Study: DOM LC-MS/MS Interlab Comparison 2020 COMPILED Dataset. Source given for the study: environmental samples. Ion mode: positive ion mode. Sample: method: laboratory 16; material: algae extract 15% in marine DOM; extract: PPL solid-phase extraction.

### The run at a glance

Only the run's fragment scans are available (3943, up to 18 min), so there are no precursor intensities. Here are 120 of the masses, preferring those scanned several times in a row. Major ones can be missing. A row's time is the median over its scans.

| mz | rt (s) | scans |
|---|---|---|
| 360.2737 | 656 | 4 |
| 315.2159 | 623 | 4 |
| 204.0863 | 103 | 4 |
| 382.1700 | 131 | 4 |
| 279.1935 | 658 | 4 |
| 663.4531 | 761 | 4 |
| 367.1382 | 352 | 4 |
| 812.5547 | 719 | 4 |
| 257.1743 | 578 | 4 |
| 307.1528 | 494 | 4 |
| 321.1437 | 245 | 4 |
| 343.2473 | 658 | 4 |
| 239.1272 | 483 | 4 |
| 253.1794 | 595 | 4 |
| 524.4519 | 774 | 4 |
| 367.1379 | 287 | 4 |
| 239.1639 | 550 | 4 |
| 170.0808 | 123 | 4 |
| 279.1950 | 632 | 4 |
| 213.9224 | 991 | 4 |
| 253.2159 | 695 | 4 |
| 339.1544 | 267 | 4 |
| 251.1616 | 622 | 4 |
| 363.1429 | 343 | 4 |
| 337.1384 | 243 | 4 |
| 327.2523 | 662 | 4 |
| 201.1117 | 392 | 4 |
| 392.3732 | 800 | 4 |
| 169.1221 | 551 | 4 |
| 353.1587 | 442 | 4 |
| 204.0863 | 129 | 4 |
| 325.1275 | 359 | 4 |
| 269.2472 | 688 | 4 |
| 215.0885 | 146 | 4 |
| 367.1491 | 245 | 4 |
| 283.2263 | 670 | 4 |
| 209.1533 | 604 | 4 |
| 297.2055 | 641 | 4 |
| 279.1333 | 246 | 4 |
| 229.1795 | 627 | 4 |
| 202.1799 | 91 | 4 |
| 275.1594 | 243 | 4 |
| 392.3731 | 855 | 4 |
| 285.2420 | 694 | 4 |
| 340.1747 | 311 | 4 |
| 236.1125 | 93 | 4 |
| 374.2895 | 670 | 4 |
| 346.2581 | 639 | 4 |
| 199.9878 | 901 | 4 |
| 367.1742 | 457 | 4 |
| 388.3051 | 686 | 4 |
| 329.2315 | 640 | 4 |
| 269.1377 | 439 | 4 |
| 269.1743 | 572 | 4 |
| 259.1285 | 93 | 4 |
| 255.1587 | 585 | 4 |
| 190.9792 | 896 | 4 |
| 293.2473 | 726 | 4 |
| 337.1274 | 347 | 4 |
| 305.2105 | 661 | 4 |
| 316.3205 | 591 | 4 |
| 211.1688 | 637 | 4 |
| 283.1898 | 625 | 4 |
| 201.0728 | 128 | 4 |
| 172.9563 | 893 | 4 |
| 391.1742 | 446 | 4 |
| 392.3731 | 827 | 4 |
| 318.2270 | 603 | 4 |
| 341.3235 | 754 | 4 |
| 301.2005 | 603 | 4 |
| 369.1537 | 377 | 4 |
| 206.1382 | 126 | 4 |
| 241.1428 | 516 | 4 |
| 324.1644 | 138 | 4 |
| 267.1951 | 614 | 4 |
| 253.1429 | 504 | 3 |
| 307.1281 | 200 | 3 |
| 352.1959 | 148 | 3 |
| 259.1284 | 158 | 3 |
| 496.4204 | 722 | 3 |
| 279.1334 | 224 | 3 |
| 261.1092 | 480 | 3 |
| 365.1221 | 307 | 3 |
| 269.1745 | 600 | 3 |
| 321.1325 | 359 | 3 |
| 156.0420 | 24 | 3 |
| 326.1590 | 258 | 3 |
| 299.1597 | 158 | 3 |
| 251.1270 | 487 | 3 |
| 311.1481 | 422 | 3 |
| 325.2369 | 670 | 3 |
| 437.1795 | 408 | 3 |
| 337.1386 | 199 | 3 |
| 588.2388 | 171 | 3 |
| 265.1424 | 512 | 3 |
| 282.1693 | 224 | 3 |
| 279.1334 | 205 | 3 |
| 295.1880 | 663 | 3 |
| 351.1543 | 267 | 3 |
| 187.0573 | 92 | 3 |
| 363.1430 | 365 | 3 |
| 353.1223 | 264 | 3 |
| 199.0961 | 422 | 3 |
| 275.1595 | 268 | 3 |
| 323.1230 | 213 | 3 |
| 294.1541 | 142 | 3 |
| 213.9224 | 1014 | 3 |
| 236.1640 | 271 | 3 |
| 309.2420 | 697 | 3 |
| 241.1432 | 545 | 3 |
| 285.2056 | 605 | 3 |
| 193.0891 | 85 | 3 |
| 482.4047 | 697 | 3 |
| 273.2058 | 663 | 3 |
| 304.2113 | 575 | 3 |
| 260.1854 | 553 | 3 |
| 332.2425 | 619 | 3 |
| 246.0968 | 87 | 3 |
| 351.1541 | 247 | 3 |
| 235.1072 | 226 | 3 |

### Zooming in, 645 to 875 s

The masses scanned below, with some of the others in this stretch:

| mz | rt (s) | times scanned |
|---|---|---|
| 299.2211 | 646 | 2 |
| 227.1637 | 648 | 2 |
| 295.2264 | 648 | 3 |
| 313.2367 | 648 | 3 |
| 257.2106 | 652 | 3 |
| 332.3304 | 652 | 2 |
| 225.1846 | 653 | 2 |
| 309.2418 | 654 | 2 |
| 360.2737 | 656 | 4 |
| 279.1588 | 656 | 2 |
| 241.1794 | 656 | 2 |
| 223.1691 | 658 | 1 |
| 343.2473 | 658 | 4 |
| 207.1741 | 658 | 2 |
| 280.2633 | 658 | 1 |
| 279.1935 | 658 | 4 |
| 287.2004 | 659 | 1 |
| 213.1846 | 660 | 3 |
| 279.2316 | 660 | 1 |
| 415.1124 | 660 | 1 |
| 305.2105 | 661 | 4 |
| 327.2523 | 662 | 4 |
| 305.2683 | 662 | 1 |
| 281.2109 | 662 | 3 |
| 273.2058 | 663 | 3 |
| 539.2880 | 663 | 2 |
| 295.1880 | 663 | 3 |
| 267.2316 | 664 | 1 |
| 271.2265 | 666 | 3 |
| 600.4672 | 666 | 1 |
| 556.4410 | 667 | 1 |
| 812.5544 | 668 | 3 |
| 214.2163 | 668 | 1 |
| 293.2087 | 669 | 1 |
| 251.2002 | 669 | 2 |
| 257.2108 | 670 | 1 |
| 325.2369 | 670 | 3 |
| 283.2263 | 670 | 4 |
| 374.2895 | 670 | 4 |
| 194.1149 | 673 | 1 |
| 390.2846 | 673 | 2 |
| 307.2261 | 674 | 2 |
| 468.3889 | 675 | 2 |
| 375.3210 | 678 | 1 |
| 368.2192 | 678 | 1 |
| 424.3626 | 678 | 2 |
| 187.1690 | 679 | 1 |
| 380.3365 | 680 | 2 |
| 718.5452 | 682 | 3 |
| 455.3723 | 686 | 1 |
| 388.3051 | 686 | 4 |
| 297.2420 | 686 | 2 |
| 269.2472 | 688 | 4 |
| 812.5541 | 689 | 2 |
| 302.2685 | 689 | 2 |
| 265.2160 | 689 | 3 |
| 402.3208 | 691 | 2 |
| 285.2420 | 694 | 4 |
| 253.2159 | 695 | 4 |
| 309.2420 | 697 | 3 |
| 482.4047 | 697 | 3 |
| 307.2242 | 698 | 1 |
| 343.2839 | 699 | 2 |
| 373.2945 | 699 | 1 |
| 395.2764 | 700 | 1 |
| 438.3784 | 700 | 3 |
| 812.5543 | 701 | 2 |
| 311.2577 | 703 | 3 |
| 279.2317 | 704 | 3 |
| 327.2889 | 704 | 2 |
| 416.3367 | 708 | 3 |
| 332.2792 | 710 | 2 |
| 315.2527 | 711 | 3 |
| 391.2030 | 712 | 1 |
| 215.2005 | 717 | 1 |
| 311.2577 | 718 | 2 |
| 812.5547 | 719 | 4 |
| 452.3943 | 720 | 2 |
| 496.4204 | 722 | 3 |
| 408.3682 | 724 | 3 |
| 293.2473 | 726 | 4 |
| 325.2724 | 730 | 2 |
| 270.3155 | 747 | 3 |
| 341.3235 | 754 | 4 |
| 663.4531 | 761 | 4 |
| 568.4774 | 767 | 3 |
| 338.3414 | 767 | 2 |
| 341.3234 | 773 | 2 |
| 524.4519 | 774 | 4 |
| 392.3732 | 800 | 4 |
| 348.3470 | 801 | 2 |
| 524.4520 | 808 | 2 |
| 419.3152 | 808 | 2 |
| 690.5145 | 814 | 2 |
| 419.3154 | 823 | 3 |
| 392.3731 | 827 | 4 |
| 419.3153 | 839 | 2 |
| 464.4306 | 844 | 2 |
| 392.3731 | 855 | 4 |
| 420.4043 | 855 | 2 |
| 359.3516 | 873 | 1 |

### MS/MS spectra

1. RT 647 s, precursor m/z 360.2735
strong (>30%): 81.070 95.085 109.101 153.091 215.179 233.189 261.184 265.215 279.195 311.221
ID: Assigned product ions: 311.221 C18H31O4+, 279.195 C17H27O3+, 265.215 C17H29O2+, 261.184 C17H25O2+. Composition C19H38NO5+; not identified further.

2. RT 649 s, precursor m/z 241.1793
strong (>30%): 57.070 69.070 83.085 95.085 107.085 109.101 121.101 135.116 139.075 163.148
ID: Assigned product ions: 109.101 C8H13+, 95.085 C7H11+, 69.070 C5H9+. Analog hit: FA 14:1 | [M+H]+ | delta +13.9793 | +O -H2. Ion C14H25O3+, neutral C14H24O3. Most simply CH2 oxidized to a carbonyl, position undetermined. Treat the relationship as a lead only.

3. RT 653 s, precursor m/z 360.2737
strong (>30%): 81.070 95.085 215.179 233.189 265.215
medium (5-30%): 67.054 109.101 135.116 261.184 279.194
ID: Assigned product ions: 265.215 C17H29O2+, 215.179 C16H23+, 95.085 C7H11+. Composition C19H38NO5+; not identified further.

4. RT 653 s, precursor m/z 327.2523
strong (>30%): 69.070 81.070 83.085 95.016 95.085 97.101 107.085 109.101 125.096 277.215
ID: Peaks explained: 277.215 C18H29O2+, 97.101 C7H13+, 83.085 C6H11+. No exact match. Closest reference: FA 18:1;O methyl ester ([M+H-H2O]+ 295.2632), shifted by +31.9898 (+O2). Ion formula C19H35O4+. Most simply two more oxygens, position undetermined. The scaffold is a hypothesis.

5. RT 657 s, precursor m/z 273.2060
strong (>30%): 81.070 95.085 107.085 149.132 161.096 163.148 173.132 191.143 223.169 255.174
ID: Peaks explained: 191.143 C13H19O+, 163.148 C12H19+. Likely formula C15H28O4 ([M+H]+, ion C15H29O4+).

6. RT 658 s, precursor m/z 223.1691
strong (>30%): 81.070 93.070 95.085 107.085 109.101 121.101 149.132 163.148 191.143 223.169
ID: Assigned ions: 149.132 C11H17+, 95.085 C7H11+. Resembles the [M+H-H2O]+ spectrum of Walleminone (C=C1CC(O)C(O)C(C)C(=O)CC2C1CC2(C)C, m/z 235.1693); the precursor differs by -C. Ion formula C14H23O2+. Treat the relationship as a lead only.

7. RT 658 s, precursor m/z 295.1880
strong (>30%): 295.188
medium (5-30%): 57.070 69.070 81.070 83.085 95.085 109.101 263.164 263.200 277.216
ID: Elutes with scan 5, and the two masses fit one molecule, C15H28O4, as [M+H]+ there and [M+Na]+ here. Without that clue: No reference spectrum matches. No confident formula. By mass alone: 109.101 C8H13+, 95.085 C7H11+, 81.070 C6H9+, 69.070 C5H9+, 57.070 C4H9+.

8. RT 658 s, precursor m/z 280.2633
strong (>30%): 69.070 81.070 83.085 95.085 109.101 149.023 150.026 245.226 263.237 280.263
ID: Peaks explained: 263.237 C18H31O+, 245.226 C18H29+, 109.101 C8H13+, 95.085 C7H11+, 81.070 C6H9+, 69.070 C5H9+. Composition C18H34NO+; not identified further.

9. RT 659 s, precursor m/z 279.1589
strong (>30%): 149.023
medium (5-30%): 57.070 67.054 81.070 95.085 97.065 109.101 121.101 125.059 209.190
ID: Peaks explained: 149.023 C8H5O3+, 95.085 C7H11+, 81.070 C6H9+. [M+H]+ of C16H22O4; a weak lead is Dibutyl phthalate, CCCCOC(=O)c1ccccc1C(=O)OCCCC or something close to it. Class: Benzene and substituted derivatives.

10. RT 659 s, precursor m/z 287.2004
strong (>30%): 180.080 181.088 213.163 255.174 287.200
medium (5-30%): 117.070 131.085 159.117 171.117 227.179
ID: Assigned product ions: 255.174 C18H23O+, 213.163 C16H21+, 171.117 C13H15+. Composition C19H27O2+; not identified further.

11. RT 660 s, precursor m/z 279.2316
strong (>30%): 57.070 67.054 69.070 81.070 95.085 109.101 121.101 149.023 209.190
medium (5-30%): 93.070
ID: Assigned ions: 109.101 C8H13+, 95.085 C7H11+, 81.070 C6H9+, 57.070 C4H9+. Composition C18H31O2+; not identified further. Class: Fatty Acyls.

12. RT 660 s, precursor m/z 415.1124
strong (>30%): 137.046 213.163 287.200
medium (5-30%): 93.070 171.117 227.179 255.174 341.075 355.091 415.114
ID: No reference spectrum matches. No confident formula. Neutral losses: C2H4O2 to 355.091. By mass alone: 171.117 C13H15+, 137.046 C5H5N4O+, 93.070 C7H9+.

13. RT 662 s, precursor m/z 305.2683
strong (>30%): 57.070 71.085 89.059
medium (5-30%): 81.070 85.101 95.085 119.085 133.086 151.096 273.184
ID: [M+H]+ of C17H36O4; a weak lead is 2-[2-(2-undecoxyethoxy)ethoxy]ethanol, CCCCCCCCCCCOCCOCCOCCO or something close to it. Class: Organooxygen compounds.

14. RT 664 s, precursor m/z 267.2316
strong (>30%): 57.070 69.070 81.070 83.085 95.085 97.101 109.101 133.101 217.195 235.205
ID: Assigned product ions: 217.195 C16H25+, 95.085 C7H11+, 81.070 C6H9+, 69.070 C5H9+. Composition C17H31O2+; not identified further.

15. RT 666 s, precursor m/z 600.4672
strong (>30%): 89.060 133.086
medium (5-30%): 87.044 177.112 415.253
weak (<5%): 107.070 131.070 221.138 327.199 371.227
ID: Assigned ions: 177.112 C8H17O4+, 133.086 C6H13O3+, 89.060 C4H9O2+. [M+NH4]+ of C30H62O10; probably Polidocanol, CCCCCCCCCCCCOCCOCCOCCOCCOCCOCCOCCOCCOCCO or a near isomer.

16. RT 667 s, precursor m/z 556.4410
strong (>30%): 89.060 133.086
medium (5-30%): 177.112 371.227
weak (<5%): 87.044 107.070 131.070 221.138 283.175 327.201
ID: [M+NH4]+ of C28H58O9; probably Octaethylene glycol monododecyl ether, CCCCCCCCCCCCOCCOCCOCCOCCOCCOCCOCCOCCO or a near isomer.

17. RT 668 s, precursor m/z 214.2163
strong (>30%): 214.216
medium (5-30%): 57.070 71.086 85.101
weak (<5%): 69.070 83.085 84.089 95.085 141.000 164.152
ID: Composition C13H28NO+; not identified further.

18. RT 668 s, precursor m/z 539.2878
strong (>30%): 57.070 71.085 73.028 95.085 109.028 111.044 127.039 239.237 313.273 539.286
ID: Peaks explained: 239.237 C16H31O+, 111.044 C6H7O2+, 71.085 C5H11+, 57.070 C4H9+. Best ion formula, uncertain: C25H47O10S+.

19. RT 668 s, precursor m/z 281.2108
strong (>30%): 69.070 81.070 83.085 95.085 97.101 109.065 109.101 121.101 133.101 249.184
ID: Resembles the [M+H]+ spectrum of FA 18:2;O (m/z 297.2424); the precursor differs by -CH4. Formula C17H28O3, [M+H]+. The formula is firmer than the structure.

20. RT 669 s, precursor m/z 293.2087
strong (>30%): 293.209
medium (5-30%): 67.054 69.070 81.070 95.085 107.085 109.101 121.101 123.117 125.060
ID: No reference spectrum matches. Tentative formulas, best first: C16H30NaO3+, score 0.12. By mass alone: 109.101 C8H13+, 95.085 C7H11+, 81.070 C6H9+, 69.070 C5H9+, 67.054 C5H7+.

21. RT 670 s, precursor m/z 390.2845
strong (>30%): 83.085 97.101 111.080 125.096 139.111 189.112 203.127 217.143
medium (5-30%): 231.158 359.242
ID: Fragments: 217.143 C11H21O4+, 203.127 C10H19O4+, 189.112 C9H17O4+, 139.111 C9H15O+, 125.096 C8H13O+, 83.085 C6H11+. Likely formula C20H36O6 ([M+NH4]+, ion C20H40NO6+).

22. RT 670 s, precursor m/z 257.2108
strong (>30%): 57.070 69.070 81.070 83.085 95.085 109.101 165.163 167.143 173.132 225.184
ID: Fragments: 225.184 C14H25O2+, 173.132 C13H17+, 167.143 C11H19O+, 109.101 C8H13+, 95.085 C7H11+, 69.070 C5H9+. Likely formula C15H28O3 ([M+H]+, ion C15H29O3+).

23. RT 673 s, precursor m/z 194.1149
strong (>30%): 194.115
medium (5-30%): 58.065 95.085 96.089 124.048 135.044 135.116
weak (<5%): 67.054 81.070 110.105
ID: Composition C9H17NNaO2+; not identified further. Another ion of the same compound would help confirm this.

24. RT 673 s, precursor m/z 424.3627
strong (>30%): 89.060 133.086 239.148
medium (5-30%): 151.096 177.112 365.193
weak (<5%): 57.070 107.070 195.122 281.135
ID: Fragments: 239.148 C10H23O6+, 195.122 C8H19O5+, 151.096 C6H15O4+. [M+NH4]+ of C22H46O6; probably Laureth-5, CCCCCCCCCCCCOCCOCCOCCOCCOCCO or a near isomer.
Structure candidates for C22H46O6 [M+NH4]+, most likely first:
Laureth-5, CCCCCCCCCCCCOCCOCCOCCOCCOCCO (49%)
CCCCCCCCCCC(C)OCCOCCOCCOCCOCCO (17%)
CCCCCCCCCC(CC)OCCOCCOCCOCCOCCO (9%)
CCCCCCCC(CCCC)OCCOCCOCCOCCOCCO (4%)
none of these (21%)

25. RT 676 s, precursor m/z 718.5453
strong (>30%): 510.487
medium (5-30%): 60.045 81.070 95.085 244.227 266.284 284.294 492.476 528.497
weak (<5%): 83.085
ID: Assigned ions: 528.497 C32H66NO4+, 510.487 C32H64NO3+, 284.294 C18H38NO+, 266.284 C18H36N+, 244.227 C14H30NO2+, 60.045 C2H6NO+. Likely formula C39H75NO10 ([M+H]+, ion C39H76NO10+). Class: Sphingolipids.
Structure candidates for C39H75NO10 [M+H]+, most likely first:
CCCCCCCCCCCCCCCC(O)C(COC1OC(C(=O)OC)C(O)C(O)C1O)NC(=O)C(O)CCCCCCCCCCCC (16%)
none of these (84%)

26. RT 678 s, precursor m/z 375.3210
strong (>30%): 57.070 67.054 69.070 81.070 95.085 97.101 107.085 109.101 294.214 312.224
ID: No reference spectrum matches. No confident formula. By mass alone: 109.101 C8H13+, 97.101 C7H13+, 81.070 C6H9+, 69.070 C5H9+, 57.070 C4H9+.

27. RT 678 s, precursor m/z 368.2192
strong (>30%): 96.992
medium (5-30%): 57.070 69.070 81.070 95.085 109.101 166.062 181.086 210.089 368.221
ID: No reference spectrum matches. No confident formula. By mass alone: 109.101 C8H13+, 95.085 C7H11+, 81.070 C6H9+, 69.070 C5H9+, 57.070 C4H9+.

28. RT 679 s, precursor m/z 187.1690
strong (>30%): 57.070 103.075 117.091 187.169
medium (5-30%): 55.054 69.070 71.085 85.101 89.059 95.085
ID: Likely formula C11H22O2 ([M+H]+, ion C11H23O2+).
Structure candidates for C11H22O2 [M+H]+, most likely first:
Methyl decanoate, CCCCCCCCCC(=O)OC (16%)
Undecanoic acid, CCCCCCCCCCC(=O)O (10%)
none of these (74%)

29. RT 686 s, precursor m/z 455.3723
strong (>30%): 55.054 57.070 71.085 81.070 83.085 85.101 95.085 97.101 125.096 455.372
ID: Fragment formulas: 125.096 C8H13O+, 97.101 C7H13+, 83.085 C6H11+, 71.085 C5H11+, 57.070 C4H9+, 55.054 C4H7+. Best ion formula, uncertain: C27H51O5+. Class: Glycerolipids.

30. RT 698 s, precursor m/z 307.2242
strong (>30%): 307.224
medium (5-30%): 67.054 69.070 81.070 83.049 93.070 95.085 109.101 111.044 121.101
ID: Composition C17H32NaO3+; not identified further. Another ion of the same compound would help confirm this.

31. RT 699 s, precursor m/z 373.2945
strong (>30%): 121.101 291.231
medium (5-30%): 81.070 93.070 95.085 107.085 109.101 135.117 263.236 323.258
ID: Fragment formulas: 291.231 C19H31O2+, 121.101 C9H13+. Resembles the [M+CH3OH+H]+ spectrum of Nephromopsic acid (CCCCCCCCCCCCCC1OC(=O)C(C)C1C(=O)O, m/z 359.2792); the precursor differs by +CH2. So [M+CH3OH+H]+ of C20H36O4. The scaffold is a hypothesis.

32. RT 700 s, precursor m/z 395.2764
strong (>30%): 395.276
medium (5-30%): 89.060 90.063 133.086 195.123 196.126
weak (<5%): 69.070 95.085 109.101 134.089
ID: Fragments: 195.123 C8H19O5+, 95.085 C7H11+, 69.070 C5H9+. Tentatively the lipid MG 18:1;O (C21H40O5, [M+Na]+).

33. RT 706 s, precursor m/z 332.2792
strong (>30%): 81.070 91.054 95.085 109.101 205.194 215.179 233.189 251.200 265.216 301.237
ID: Fragments: 301.237 C17H33O4+, 265.216 C17H29O2+. Composition C18H38NO4+; not identified further.

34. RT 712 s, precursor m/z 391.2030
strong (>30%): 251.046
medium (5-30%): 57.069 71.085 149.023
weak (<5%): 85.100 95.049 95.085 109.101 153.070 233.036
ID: Fragment formulas: 251.046 C12H12O4P+, 153.070 C12H9+, 71.085 C5H11+, 57.069 C4H9+. Tentative: Isodecyl diphenyl phosphate (C22H31O4P, [M+H]+), CC(C)CCCCCCCOP(=O)(Oc1ccccc1)Oc1ccccc1, or a close isomer.

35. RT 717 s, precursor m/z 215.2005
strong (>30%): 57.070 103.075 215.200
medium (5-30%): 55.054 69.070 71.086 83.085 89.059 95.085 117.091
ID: Peaks explained: 117.091 C6H13O2+, 103.075 C5H11O2+, 57.070 C4H9+. Likely formula C13H26O2 ([M+H]+, ion C13H27O2+). Class: Fatty Acyls.
Structure candidates for C13H26O2 [M+H]+, most likely first:
Methyl laurate, CCCCCCCCCCCC(=O)OC (36%)
none of these (64%)

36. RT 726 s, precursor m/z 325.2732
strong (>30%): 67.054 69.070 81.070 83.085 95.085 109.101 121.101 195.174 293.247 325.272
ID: Assigned ions: 95.085 C7H11+, 81.070 C6H9+. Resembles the [M+H]+ spectrum of FA 16:1 (m/z 255.2319); the precursor differs by +C4H6O. That gives C20H36O3 ([M+H]+). The formula is firmer than the structure.

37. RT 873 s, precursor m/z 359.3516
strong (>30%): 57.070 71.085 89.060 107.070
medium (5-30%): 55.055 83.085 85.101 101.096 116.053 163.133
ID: Fragment formulas: 107.070 C4H11O3+, 101.096 C6H13O+, 85.101 C6H13+, 71.085 C5H11+, 57.070 C4H9+, 55.055 C4H7+. Composition C22H47O3+; not identified further. Class: Organooxygen compounds.

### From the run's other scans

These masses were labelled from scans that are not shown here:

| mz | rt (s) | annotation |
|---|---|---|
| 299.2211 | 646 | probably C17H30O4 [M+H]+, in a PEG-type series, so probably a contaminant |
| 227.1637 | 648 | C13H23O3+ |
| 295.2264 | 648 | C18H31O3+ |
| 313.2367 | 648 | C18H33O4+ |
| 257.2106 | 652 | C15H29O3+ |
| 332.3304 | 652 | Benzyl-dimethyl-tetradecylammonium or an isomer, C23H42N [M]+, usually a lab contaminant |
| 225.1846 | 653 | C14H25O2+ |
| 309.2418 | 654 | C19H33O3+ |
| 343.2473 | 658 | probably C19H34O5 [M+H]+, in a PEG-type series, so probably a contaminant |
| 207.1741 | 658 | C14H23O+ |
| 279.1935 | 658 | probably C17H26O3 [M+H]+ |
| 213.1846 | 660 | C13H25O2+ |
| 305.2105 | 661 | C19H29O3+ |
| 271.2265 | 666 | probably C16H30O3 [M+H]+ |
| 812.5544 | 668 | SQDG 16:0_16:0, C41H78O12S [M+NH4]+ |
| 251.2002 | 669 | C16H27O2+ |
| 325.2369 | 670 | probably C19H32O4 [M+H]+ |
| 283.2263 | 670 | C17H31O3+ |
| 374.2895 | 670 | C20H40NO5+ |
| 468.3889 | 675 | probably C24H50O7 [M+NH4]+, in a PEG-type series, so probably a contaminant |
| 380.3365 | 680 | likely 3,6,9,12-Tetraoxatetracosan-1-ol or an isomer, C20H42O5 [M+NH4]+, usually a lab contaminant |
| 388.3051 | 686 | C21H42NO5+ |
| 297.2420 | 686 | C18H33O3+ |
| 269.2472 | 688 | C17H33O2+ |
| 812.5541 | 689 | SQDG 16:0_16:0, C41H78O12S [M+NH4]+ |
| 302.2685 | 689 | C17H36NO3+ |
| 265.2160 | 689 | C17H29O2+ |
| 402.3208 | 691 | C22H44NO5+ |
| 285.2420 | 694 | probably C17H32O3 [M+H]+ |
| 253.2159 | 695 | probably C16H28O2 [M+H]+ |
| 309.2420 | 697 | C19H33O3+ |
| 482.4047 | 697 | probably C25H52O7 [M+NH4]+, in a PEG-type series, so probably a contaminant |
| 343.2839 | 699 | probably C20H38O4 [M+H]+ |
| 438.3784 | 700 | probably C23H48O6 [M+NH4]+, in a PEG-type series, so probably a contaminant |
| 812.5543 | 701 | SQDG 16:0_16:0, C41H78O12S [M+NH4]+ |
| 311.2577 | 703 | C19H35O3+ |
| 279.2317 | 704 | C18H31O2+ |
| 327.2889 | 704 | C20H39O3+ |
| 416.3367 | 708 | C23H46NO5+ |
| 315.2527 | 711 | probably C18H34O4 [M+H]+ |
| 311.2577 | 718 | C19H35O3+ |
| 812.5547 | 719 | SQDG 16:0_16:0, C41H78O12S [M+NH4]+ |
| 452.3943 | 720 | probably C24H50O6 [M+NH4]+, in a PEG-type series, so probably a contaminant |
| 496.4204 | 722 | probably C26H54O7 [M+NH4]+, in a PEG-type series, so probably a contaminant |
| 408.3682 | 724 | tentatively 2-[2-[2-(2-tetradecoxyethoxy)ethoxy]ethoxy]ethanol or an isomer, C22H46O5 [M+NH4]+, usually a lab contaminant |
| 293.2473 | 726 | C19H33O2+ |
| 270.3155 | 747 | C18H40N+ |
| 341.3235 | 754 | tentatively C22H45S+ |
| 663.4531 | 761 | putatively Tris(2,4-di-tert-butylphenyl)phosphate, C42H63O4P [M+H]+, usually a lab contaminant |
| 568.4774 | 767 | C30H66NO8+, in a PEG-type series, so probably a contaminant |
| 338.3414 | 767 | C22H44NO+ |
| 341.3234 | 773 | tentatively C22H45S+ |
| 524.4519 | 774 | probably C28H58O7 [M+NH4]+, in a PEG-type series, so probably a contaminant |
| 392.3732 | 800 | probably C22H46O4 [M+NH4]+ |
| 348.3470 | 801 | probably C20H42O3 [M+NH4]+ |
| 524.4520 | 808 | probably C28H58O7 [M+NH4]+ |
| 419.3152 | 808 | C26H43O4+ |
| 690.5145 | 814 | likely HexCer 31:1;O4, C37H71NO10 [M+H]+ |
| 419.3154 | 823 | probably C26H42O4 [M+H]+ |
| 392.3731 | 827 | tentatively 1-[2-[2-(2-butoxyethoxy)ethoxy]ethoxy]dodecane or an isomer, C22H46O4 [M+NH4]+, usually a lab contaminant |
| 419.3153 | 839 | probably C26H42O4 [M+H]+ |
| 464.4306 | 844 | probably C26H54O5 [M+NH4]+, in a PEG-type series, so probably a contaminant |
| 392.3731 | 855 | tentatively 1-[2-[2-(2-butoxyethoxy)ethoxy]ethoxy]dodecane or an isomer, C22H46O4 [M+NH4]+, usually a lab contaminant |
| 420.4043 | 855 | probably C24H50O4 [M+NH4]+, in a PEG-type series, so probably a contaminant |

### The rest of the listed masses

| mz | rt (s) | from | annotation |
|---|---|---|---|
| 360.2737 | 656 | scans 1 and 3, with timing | probably [M+NH4]+ of the molecule that gives 343.2473 (C19H34O5), in a PEG-type series, so probably a contaminant |
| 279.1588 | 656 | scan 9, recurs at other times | tentatively Dibutyl phthalate or an isomer, C16H22O4 [M+H]+, usually a lab contaminant (perhaps background, or a peak's tail) |
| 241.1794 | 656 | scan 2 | probably C14H24O3 [M+H]+ |
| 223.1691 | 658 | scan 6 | C14H23O2+, in a PEG-type series, so probably a contaminant |
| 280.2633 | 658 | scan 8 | C18H34NO+ |
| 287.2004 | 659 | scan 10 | C19H27O2+ |
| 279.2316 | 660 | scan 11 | C18H31O2+ |
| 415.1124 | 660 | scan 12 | not assigned |
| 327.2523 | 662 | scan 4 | C19H35O4+ |
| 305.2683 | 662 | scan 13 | tentatively 2-[2-(2-undecoxyethoxy)ethoxy]ethanol or an isomer, C17H36O4 [M+H]+, usually a lab contaminant |
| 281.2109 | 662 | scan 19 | probably C17H28O3 [M+H]+ |
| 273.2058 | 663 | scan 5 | probably C15H28O4 [M+H]+ |
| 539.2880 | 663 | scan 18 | tentatively C25H47O10S+ |
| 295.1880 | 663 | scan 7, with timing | probably [M+Na]+ of the molecule that gives 273.2058 (C15H28O4) |
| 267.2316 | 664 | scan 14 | C17H31O2+ |
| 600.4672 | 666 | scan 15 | likely Polidocanol or an isomer, C30H62O10 [M+NH4]+, usually a lab contaminant |
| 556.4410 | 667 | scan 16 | likely Octaethylene glycol monododecyl ether or an isomer, C28H58O9 [M+NH4]+, usually a lab contaminant |
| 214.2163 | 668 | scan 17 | C13H28NO+ |
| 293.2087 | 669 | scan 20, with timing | probably [M+Na]+ of the molecule that gives 271.2265 (C16H30O3) |
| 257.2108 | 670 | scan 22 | probably C15H28O3 [M+H]+ |
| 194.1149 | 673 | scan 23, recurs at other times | probably C9H17NNaO2+ (perhaps background, or a peak's tail) |
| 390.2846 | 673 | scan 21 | probably C20H36O6 [M+NH4]+ |
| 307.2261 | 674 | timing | probably [M+H-H2O]+ of the molecule that gives 325.2369 (C19H32O4) |
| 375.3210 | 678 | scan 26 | not assigned |
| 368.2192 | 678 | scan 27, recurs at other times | not assigned (perhaps background, or a peak's tail) |
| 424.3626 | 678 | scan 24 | likely Laureth-5 or an isomer, C22H46O6 [M+NH4]+, usually a lab contaminant |
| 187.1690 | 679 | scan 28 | probably C11H22O2 [M+H]+ |
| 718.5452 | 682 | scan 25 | probably C39H75NO10 [M+H]+ |
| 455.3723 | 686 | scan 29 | tentatively C27H51O5+ |
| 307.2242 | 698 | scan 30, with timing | probably [M+Na]+ of the molecule that gives 285.2420 (C17H32O3) |
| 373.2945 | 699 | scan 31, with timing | probably [M+H]+ of the molecule that gives 395.2764 (tentatively MG 18:1;O) |
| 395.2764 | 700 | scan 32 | tentatively MG 18:1;O, C21H40O5 [M+Na]+ |
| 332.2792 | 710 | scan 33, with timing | probably [M+NH4]+ of the molecule that gives 315.2527 (C18H34O4) |
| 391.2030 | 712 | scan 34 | tentatively Isodecyl diphenyl phosphate or an isomer, C22H31O4P [M+H]+, usually a lab contaminant |
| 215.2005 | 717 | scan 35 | probably C13H26O2 [M+H]+ |
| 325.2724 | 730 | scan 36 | probably C20H36O3 [M+H]+ |
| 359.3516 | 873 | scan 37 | C22H47O3+ |

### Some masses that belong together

- At 658 s, 2 masses probably come from one molecule, C19H34O5, in a PEG-type series, so probably a contaminant: 343.2473 [M+H]+ and 360.2737 [M+NH4]+.
- At 663 s, 2 masses probably come from one molecule, C15H28O4: 273.2058 [M+H]+ and 295.1880 [M+Na]+.
- At 666 s, 2 masses probably come from one molecule, C16H30O3: 271.2265 [M+H]+ and 293.2087 [M+Na]+.
- At 670 s, 2 masses probably come from one molecule, C19H32O4: 325.2369 [M+H]+ and 307.2261 [M+H-H2O]+.
- At 694 s, 2 masses probably come from one molecule, C17H32O3: 285.2420 [M+H]+ and 307.2242 [M+Na]+.
- At 700 s, 2 masses probably come from one molecule, tentatively MG 18:1;O (C21H40O5): 395.2764 [M+Na]+ and 373.2945 [M+H]+.
- At 711 s, 2 masses probably come from one molecule, C18H34O4: 315.2527 [M+H]+ and 332.2792 [M+NH4]+.